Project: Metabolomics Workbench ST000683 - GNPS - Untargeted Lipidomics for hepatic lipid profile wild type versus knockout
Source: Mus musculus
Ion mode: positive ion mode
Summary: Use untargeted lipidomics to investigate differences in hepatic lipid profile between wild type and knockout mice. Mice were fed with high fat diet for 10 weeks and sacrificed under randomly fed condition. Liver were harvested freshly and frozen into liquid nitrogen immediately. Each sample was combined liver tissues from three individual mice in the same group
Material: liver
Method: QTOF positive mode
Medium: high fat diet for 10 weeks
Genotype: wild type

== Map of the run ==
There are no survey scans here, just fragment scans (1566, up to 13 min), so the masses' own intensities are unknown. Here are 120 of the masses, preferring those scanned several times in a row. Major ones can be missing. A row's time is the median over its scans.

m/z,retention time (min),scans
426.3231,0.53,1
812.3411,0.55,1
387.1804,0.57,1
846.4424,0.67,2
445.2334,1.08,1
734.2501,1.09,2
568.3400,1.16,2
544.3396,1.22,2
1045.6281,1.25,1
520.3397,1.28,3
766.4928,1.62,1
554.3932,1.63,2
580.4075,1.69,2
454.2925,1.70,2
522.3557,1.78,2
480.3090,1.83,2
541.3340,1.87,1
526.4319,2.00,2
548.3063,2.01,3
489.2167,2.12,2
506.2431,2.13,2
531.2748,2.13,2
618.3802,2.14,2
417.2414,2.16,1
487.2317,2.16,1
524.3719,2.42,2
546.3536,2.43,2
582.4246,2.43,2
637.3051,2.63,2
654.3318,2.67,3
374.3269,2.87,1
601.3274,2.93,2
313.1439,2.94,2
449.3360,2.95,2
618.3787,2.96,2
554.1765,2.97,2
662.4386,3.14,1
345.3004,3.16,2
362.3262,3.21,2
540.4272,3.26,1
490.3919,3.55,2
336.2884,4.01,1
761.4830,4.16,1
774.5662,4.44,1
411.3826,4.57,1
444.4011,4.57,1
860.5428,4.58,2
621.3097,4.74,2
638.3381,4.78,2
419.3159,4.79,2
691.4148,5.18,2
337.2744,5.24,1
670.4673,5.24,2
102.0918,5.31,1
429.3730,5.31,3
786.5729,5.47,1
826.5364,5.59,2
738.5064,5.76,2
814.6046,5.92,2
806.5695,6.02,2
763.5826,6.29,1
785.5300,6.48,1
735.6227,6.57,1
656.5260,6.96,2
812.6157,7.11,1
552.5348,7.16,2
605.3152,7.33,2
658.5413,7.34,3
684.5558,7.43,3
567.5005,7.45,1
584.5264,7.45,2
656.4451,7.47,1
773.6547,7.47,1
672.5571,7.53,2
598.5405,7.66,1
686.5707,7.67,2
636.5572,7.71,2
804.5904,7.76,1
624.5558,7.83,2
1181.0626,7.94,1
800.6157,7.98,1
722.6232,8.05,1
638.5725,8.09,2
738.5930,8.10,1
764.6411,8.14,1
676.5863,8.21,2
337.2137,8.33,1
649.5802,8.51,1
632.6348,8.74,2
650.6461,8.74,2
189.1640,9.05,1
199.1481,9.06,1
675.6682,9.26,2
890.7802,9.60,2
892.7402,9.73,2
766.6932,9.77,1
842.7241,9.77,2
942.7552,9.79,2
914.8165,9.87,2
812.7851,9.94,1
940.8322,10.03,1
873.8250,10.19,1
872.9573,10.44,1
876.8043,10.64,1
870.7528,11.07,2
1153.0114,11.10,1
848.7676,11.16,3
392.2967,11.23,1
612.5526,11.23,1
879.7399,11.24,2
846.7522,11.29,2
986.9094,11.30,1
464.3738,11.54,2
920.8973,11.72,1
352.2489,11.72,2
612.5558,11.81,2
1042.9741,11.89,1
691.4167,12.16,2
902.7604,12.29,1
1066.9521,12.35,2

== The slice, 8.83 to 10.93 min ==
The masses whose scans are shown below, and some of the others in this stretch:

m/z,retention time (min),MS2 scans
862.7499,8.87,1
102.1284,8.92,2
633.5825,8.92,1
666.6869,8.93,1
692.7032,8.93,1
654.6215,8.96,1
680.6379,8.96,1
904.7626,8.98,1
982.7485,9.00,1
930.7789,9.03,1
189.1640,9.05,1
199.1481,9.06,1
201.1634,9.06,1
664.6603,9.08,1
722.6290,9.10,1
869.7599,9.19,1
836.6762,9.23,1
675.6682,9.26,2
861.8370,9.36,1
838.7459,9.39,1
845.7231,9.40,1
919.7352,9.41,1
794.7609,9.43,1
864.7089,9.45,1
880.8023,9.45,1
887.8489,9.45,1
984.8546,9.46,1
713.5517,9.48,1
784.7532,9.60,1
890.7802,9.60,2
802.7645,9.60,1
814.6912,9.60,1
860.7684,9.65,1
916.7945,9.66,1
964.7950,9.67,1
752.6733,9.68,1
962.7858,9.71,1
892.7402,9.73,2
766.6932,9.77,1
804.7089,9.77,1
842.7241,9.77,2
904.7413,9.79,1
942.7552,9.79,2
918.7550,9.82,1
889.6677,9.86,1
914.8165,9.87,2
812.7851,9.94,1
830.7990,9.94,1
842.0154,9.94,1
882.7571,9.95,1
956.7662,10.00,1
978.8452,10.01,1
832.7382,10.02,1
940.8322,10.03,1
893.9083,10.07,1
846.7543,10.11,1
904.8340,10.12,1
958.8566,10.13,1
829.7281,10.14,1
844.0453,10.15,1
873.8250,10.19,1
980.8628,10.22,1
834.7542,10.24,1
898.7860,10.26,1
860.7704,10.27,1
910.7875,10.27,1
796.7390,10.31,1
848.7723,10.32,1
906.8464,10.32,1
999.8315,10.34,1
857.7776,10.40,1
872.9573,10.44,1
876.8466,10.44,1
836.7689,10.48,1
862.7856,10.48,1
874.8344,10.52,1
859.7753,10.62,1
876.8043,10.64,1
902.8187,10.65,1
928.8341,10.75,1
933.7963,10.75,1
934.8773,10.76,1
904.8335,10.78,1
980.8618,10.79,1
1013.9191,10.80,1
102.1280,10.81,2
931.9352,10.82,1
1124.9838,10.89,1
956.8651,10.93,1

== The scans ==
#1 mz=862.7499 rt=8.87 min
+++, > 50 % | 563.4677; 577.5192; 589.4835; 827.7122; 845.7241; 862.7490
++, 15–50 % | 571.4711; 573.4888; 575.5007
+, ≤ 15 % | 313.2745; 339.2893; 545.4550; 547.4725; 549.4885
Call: Likely formula C53H96O7 ([M+NH4]+, ion C53H100NO7+). Likely class: Glycerolipids.
Peak formulas, by exact mass: 313.2745 C19H37O3+; 339.2893 C21H39O3+; 545.4550 C35H61O4+; 547.4725 C35H63O4+; 549.4885 C35H65O4+; 563.4677 C35H63O5+; 573.4888 C37H65O4+; 575.5007 C37H67O4+; 577.5192 C37H69O4+; 589.4835 C37H65O5+; 827.7122 C53H95O6+ loss of H2O + NH3; 845.7241 C53H97O7+ loss of NH3; 862.7490 precursor

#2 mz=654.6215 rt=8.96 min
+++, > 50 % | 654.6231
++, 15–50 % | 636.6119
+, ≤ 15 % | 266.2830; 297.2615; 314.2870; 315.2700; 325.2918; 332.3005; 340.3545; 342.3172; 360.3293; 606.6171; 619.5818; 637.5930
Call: Precursor loses H2O to 636.6119, CH4S to 606.6171. Ranked ion formulas (unconfirmed): C41H84NO2S+, score 0.15. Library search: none.

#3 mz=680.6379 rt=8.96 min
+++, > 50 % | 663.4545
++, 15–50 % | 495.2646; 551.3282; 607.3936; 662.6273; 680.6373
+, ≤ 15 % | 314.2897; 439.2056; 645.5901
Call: Ion formula probably C43H84NO4+. What was isolated is the M+2 isotope of that ion.

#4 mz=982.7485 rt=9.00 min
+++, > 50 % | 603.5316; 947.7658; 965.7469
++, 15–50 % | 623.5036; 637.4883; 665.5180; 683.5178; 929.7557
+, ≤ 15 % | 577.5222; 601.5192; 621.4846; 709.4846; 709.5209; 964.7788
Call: Ion formula probably C56H105NO10P+.
Peak formulas, by exact mass: 601.5192 C39H69O4+; 603.5316 C39H71O4+; 621.4846 C34H70O7P+; 683.5178 C36H76O9P+; 965.7469 C56H104NO9P+•

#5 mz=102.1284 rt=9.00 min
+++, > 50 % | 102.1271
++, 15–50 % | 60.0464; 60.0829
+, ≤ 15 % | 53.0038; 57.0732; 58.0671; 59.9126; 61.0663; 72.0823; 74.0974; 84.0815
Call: Ion formula probably C6H16N+.

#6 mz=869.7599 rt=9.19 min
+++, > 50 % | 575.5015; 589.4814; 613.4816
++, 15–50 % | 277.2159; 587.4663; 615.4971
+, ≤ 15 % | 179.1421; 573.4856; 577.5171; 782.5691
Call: Ion formula probably C56H101O6+.
Peak formulas, by exact mass: 277.2159 C18H29O2+; 575.5015 C37H67O4+; 577.5171 C37H69O4+; 587.4663 C37H63O5+; 589.4814 C37H65O5+; 613.4816 C39H65O5+; 615.4971 C39H67O5+

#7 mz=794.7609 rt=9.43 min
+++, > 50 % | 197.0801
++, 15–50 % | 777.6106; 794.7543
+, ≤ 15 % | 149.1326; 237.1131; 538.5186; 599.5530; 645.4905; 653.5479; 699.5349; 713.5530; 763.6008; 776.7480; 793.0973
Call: Ion formula probably C50H100NO5+.
Peak formulas, by exact mass: 149.1326 C11H17+; 197.0801 C10H13O4+; 538.5186 C34H68NO3+; 776.7480 C50H98NO4+ loss of H2O; 794.7543 precursor

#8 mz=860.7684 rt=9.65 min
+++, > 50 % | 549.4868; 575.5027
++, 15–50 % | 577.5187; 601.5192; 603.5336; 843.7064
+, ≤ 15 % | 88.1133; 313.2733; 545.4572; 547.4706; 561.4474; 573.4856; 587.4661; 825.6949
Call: [M+NH4]+ of TG 51:3, C54H98O6 (rule-based lipid annotation).
Peak formulas, by exact mass: 313.2733 C19H37O3+; 547.4706 C35H63O4+; 549.4868 C35H65O4+; 573.4856 C37H65O4+; 575.5027 C37H67O4+; 577.5187 C37H69O4+; 601.5192 C39H69O4+; 603.5336 C39H71O4+

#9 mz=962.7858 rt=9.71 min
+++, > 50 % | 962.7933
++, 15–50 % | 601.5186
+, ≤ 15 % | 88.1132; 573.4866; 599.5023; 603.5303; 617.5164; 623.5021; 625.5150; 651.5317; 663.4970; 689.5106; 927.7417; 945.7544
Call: Precursor loses NH3 to 945.7544. Low-mass fragments fit 88.1132 C5H14N+. No formula scored well. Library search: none.

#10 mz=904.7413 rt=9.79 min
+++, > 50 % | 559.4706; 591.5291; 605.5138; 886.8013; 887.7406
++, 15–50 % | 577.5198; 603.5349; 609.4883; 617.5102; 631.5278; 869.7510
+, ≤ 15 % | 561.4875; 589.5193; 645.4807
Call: Composition C58H98NO6+; not identified further. Likely class: Glycerolipids.
Peak formulas, by exact mass: 559.4706 C36H63O4+; 561.4875 C36H65O4+; 577.5198 C37H69O4+; 589.5193 C38H69O4+; 603.5349 C39H71O4+; 605.5138 C38H69O5+; 609.4883 C40H65O4+; 617.5102 C39H69O5+; 631.5278 C40H71O5+; 887.7406 C58H97NO5+•

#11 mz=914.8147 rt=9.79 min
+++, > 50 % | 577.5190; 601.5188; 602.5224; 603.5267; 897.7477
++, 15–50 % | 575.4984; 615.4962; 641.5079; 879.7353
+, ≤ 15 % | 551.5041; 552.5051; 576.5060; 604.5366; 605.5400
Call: Ion formula probably C58H106NO6+. What was isolated is the M+2 isotope of that ion.

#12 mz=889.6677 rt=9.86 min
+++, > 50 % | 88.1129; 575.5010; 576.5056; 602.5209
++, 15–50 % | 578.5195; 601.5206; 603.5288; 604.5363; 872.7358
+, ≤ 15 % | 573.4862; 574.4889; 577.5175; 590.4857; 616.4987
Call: Ion formula probably C55H94KO6+.
Peak formulas, by exact mass: 573.4862 C37H65O4+; 574.4889 C39H67K+•; 575.5010 C37H67O4+; 576.5056 C39H69K+•; 577.5175 C37H69O4+; 578.5195 C39H71K+•; 601.5206 C39H69O4+; 602.5209 C41H71K+•; 603.5288 C41H72K+; 604.5363 C41H73K+•

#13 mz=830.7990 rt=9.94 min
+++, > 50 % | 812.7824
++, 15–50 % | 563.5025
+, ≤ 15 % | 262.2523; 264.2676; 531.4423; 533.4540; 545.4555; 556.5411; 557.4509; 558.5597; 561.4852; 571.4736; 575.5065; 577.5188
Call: Likely formula C54H103NO4 ([M+H]+, ion C54H104NO4+).
Possible structures for C54H103NO4 [M+H]+ (probability): CCCCCCCCC=CCCCCCCCC(=O)OCC(NC(=O)CCCCCCCCCCCCCCCCC)C(O)C=CCCCCCCCCCCCCC (in silico), p=15%; something else, p=85%
Peak formulas, by exact mass: 262.2523 C18H32N+; 264.2676 C18H34N+; 533.4540 C34H61O4+; 558.5597 C38H72NO+; 561.4852 C36H65O4+; 563.5025 C36H67O4+; 575.5065 C37H67O4+; 577.5188 C37H69O4+; 812.7824 C54H102NO3+ loss of H2O

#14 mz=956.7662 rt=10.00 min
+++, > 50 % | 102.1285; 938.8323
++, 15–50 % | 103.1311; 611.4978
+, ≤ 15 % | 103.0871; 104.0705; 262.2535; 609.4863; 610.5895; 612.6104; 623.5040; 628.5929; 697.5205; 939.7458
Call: Ion formula probably C60H103NNaO6+. This ion alone may not settle the call.
Peak formulas, by exact mass: 102.1285 C6H16N+; 104.0705 C4H10NO2+; 262.2535 C18H32N+; 611.4978 C38H68NaO4+; 612.6104 C42H78NO+; 697.5205 C45H70NaO4+; 939.7458 C60H100NaO6+ loss of NH3

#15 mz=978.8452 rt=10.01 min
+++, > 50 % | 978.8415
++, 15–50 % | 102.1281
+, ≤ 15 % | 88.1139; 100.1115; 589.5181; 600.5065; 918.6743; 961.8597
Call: Ion formula probably C63H112NO6+.
Peak formulas, by exact mass: 589.5181 C38H69O4+; 978.8415 precursor

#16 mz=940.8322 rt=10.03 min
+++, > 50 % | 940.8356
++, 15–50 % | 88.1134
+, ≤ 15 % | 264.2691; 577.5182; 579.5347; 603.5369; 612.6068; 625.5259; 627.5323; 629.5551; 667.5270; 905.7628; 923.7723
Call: Ion formula probably C60H110NO6+.
Peak formulas, by exact mass: 264.2691 C18H34N+; 577.5182 C37H69O4+; 579.5347 C37H71O4+; 603.5369 C39H71O4+; 612.6068 C42H78NO+; 627.5323 C41H71O4+; 940.8356 precursor

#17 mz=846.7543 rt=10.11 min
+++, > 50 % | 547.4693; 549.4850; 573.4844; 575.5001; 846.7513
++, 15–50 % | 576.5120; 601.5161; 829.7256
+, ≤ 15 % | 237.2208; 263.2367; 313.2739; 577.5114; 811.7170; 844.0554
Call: [M+NH4]+ of TG 50:3, C53H96O6 (rule-based lipid annotation).
Peak formulas, by exact mass: 237.2208 C16H29O+; 263.2367 C18H31O+; 313.2739 C19H37O3+; 547.4693 C35H63O4+; 549.4850 C35H65O4+; 573.4844 C37H65O4+; 575.5001 C37H67O4+; 576.5120 C37H68O4+•; 601.5161 C39H69O4+; 811.7170 C53H95O5+ loss of H2O + NH3; 829.7256 C53H97O6+ loss of NH3; 846.7513 precursor

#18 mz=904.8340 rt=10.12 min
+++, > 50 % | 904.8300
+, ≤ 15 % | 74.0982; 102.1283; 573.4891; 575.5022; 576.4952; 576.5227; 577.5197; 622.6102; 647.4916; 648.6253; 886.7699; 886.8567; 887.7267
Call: Composition C57H110NO6+; not identified further. Likely class: Glycerolipids.
Peak formulas, by exact mass: 575.5022 C37H67O4+; 576.4952 C36H66NO4+; 576.5227 C33H70NO6+; 577.5197 C37H69O4+; 622.6102 C40H80NO3+; 648.6253 C42H82NO3+; 904.8300 precursor

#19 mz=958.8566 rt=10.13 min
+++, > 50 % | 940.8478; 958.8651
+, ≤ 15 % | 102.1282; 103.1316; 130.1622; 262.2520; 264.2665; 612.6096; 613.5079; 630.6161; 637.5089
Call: Precursor loses H2O to 940.8478. Low-mass fragments fit 102.1282 C6H16N+. No formula scored well. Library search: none.

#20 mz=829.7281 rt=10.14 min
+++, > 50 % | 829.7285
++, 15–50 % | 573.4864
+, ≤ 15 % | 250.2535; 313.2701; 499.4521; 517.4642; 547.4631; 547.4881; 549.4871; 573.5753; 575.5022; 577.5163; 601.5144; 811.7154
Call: Comes out with scan 17, and the two masses fit one molecule, C53H96O6, as [M+NH4]+ there and [M+H]+ here. That would make the ion C53H97O6+.
Peak formulas, by exact mass: 499.4521 C34H59O2+; 517.4642 C34H61O3+; 549.4871 C35H65O4+; 573.4864 C37H65O4+; 575.5022 C37H67O4+; 601.5144 C39H69O4+; 811.7154 C53H95O5+ loss of H2O; 829.7285 precursor

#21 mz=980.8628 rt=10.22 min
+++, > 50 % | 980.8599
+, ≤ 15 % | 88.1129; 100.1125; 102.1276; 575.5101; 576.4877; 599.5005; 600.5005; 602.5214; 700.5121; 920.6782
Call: Ion formula probably C63H114NO6+.
Peak formulas, by exact mass: 599.5005 C39H67O4+; 600.5005 C38H66NO4+; 980.8599 precursor

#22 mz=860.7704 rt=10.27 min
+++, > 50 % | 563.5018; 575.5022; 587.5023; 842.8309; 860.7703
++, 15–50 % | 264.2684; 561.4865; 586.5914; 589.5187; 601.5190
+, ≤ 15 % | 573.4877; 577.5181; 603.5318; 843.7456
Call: Composition C54H102NO6+; not identified further. Likely class: Glycerolipids.
Peak formulas, by exact mass: 264.2684 C18H34N+; 561.4865 C36H65O4+; 563.5018 C36H67O4+; 573.4877 C37H65O4+; 575.5022 C37H67O4+; 577.5181 C37H69O4+; 586.5914 C40H76NO+; 587.5023 C38H67O4+; 589.5187 C38H69O4+; 601.5190 C39H69O4+; 603.5318 C39H71O4+; 843.7456 C54H99O6+ loss of NH3; 860.7703 precursor

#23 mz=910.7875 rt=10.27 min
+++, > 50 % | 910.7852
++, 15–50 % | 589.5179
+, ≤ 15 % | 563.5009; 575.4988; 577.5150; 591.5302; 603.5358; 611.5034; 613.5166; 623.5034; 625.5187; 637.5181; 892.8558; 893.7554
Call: triacylglycerol; TG 55:6; C58H100O6; [M+NH4]+. Sum composition; the individual chains are not resolved.
Peak formulas, by exact mass: 563.5009 C36H67O4+; 575.4988 C37H67O4+; 577.5150 C37H69O4+; 589.5179 C38H69O4+; 591.5302 C38H71O4+; 603.5358 C39H71O4+; 611.5034 C40H67O4+; 613.5166 C40H69O4+; 623.5034 C41H67O4+; 625.5187 C41H69O4+; 637.5181 C42H69O4+; 893.7554 C58H101O6+ loss of NH3; 910.7852 precursor

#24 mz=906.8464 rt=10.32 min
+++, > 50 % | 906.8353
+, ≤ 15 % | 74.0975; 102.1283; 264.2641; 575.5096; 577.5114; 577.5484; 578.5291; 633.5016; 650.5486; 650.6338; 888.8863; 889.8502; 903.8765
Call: Ion formula probably C57H112NO6+. Likely class: Glycerolipids.
Peak formulas, by exact mass: 650.5486 C40H74O6+•

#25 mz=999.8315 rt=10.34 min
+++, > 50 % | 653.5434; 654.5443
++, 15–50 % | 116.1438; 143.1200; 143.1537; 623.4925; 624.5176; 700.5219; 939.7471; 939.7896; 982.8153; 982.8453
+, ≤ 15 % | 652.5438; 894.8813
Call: Low-mass fragments fit 143.1537 C8H19N2+, 116.1438 C7H18N+. No formula scored well. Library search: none.

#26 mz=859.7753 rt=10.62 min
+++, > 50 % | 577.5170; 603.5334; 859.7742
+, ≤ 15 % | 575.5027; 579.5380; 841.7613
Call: Likely formula C55H102O6 ([M+H]+, ion C55H103O6+). Likely class: Glycerolipids.
Peak formulas, by exact mass: 577.5170 C37H69O4+; 603.5334 C39H71O4+; 859.7742 precursor

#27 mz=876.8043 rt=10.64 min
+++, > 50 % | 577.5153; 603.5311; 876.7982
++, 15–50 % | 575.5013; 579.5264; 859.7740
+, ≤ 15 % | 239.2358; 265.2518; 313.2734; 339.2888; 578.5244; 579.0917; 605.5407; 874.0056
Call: Elutes with scan 26, and the two masses fit one molecule, C55H102O6, as [M+H]+ there and [M+NH4]+ here. [M+NH4]+ of TG 52:2, C55H102O6 (rule-based lipid annotation). Sum composition; the individual chains are not resolved.
Peak formulas, by exact mass: 265.2518 C18H33O+; 575.5013 C37H67O4+; 577.5153 C37H69O4+; 603.5311 C39H71O4+; 859.7740 C55H103O6+ loss of NH3; 876.7982 precursor

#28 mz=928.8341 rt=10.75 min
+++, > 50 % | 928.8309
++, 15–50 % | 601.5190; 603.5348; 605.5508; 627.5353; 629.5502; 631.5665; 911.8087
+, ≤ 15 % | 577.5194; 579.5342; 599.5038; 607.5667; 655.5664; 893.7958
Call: [M+NH4]+ of TG 56:4, C59H106O6 (rule-based lipid annotation).
Peak formulas, by exact mass: 577.5194 C37H69O4+; 579.5342 C37H71O4+; 599.5038 C39H67O4+; 601.5190 C39H69O4+; 603.5348 C39H71O4+; 605.5508 C39H73O4+; 607.5667 C39H75O4+; 627.5353 C41H71O4+; 629.5502 C41H73O4+; 631.5665 C41H75O4+; 655.5664 C43H75O4+; 893.7958 C59H105O5+ loss of H2O + NH3; 911.8087 C59H107O6+ loss of NH3; 928.8309 precursor

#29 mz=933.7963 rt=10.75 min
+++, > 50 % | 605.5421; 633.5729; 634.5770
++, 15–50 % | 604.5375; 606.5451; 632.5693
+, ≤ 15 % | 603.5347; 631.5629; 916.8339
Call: Elutes with scan 28, and the two masses fit one molecule, C59H106O6, as [M+NH4]+ there and [M+Na]+ here. The ion is then C59H106NaO6+.

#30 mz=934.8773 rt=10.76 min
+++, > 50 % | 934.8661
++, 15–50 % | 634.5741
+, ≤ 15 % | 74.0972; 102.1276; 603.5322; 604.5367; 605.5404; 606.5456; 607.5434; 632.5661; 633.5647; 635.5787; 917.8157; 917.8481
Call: Composition C59H116NO6+; not identified further. Likely class: Glycerolipids.
Peak formulas, by exact mass: 605.5404 C38H71NO4+•; 606.5456 C38H72NO4+; 633.5647 C40H75NO4+•; 634.5741 C40H76NO4+; 917.8481 C59H113O6+ loss of NH3

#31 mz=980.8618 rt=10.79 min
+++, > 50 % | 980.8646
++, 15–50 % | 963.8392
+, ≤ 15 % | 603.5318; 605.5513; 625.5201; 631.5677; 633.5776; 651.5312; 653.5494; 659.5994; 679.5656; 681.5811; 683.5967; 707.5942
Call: Composition C63H114NO6+; not identified further. Likely class: Glycerolipids.
Peak formulas, by exact mass: 603.5318 C39H71O4+; 605.5513 C39H73O4+; 625.5201 C41H69O4+; 631.5677 C41H75O4+; 633.5776 C41H77O4+; 651.5312 C43H71O4+; 653.5494 C43H73O4+; 679.5656 C45H75O4+; 681.5811 C45H77O4+; 683.5967 C45H79O4+; 707.5942 C47H79O4+; 963.8392 C63H111O6+ loss of NH3; 980.8646 precursor

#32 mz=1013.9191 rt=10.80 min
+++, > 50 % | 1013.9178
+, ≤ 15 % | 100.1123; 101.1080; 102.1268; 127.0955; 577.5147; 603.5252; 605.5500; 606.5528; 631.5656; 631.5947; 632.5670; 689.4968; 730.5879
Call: Low-mass fragments fit 102.1268 C6H16N+, 101.1080 C5H13N2+, 100.1123 C6H14N+. No formula scored well. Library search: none.

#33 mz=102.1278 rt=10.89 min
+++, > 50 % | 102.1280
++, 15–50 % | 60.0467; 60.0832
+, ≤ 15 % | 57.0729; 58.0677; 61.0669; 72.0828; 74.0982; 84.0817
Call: Ion formula probably C6H16N+. Possibly formed in the source.

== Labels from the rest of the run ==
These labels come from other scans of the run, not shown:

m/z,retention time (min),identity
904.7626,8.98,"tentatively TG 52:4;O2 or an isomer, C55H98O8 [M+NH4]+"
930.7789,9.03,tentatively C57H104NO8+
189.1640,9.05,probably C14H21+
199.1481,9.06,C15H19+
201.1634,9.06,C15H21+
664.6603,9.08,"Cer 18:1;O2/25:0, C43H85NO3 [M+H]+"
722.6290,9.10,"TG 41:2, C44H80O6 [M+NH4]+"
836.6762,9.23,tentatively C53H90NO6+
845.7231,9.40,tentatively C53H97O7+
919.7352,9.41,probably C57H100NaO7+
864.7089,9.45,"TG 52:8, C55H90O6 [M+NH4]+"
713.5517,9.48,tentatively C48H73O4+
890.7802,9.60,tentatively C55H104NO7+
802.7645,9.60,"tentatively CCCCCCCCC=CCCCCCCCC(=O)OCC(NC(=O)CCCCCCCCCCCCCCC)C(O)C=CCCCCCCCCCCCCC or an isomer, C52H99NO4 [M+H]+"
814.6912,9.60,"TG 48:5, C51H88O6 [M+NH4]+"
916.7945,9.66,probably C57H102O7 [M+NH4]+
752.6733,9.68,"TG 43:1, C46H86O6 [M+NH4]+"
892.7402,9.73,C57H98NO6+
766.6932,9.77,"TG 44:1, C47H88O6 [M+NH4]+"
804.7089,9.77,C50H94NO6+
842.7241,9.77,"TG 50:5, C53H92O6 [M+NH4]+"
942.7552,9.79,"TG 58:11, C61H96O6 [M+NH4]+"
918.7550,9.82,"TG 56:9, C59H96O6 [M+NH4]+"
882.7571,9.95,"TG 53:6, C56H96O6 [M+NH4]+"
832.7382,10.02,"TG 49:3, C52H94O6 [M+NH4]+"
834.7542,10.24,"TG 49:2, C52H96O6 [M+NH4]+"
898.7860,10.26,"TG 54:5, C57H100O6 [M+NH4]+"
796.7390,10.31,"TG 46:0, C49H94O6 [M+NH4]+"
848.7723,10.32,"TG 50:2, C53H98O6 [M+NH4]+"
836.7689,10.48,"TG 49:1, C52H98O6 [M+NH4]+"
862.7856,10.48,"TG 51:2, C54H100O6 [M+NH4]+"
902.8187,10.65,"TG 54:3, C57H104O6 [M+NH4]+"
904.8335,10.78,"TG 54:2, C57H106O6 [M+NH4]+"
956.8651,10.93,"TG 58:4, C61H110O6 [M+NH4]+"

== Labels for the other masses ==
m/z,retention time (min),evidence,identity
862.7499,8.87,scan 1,probably C53H96O7 [M+NH4]+
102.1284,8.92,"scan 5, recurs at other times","tentatively C6H16N+ (perhaps background, or a peak's tail)"
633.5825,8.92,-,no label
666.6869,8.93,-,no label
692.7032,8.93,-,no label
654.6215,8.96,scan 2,no label
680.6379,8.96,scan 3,perhaps an isotope peak of C43H84NO4+
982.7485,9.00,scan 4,tentatively C56H105NO10P+
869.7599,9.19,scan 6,tentatively C56H101O6+
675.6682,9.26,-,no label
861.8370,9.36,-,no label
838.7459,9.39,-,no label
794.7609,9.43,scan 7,tentatively C50H100NO5+
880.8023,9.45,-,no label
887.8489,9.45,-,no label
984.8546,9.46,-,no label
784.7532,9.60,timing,probably [M+H-H2O]+ of the molecule that gives 802.7645 (C52H99NO4)
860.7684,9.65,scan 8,"TG 51:3, C54H98O6 [M+NH4]+"
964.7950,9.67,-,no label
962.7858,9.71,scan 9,no label
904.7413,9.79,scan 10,C58H98NO6+
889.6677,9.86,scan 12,tentatively C55H94KO6+
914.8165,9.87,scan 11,perhaps an isotope peak of C58H106NO6+
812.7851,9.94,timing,probably [M+H-H2O]+ of the molecule that gives 830.7990 (C54H103NO4)
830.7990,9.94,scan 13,probably C54H103NO4 [M+H]+
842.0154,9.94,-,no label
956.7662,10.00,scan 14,tentatively C60H103NNaO6+
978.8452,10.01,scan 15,tentatively C63H112NO6+
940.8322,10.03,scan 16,tentatively C60H110NO6+
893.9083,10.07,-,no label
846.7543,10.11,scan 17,"TG 50:3, C53H96O6 [M+NH4]+"
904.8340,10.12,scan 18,C57H110NO6+
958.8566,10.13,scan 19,no label
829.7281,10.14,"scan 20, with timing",probably [M+H]+ of the molecule that gives 846.7543 (TG 50:3)
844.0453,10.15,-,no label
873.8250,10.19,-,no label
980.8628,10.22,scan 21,tentatively C63H114NO6+
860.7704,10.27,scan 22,C54H102NO6+
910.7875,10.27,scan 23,"TG 55:6, C58H100O6 [M+NH4]+"
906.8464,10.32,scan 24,tentatively C57H112NO6+
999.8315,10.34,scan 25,no label
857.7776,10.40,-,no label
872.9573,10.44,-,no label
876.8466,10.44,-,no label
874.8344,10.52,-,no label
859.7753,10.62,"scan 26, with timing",probably [M+H]+ of the molecule that gives 876.8043 (TG 52:2)
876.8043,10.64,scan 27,"TG 52:2, C55H102O6 [M+NH4]+"
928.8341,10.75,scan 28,"TG 56:4, C59H106O6 [M+NH4]+"
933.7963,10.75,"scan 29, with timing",probably [M+Na]+ of the molecule that gives 928.8341 (TG 56:4)
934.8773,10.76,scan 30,C59H116NO6+
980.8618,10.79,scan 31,C63H114NO6+
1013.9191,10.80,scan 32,no label
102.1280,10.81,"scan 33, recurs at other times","tentatively C6H16N+ (perhaps background, or a peak's tail)"
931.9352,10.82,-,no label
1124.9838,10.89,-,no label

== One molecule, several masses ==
- At 9.60 min, 2 masses probably come from one molecule, tentatively CCCCCCCCC=CCCCCCCCC(=O)OCC(NC(=O)CCCCCCCCCCCCCCC)C(O)C=CCCCCCCCCCCCCC or an isomer (C52H99NO4): 802.7645 [M+H]+ and 784.7532 [M+H-H2O]+.
- At 9.94 min, 2 masses probably come from one molecule, C54H103NO4: 830.7990 [M+H]+ and 812.7851 [M+H-H2O]+.
- At 10.11 min, 2 masses probably come from one molecule, TG 50:3 (C53H96O6): 846.7543 [M+NH4]+ and 829.7281 [M+H]+.
- At 10.64 min, 2 masses probably come from one molecule, TG 52:2 (C55H102O6): 876.8043 [M+NH4]+ and 859.7753 [M+H]+.
- At 10.75 min, 2 masses probably come from one molecule, TG 56:4 (C59H106O6): 928.8341 [M+NH4]+ and 933.7963 [M+Na]+.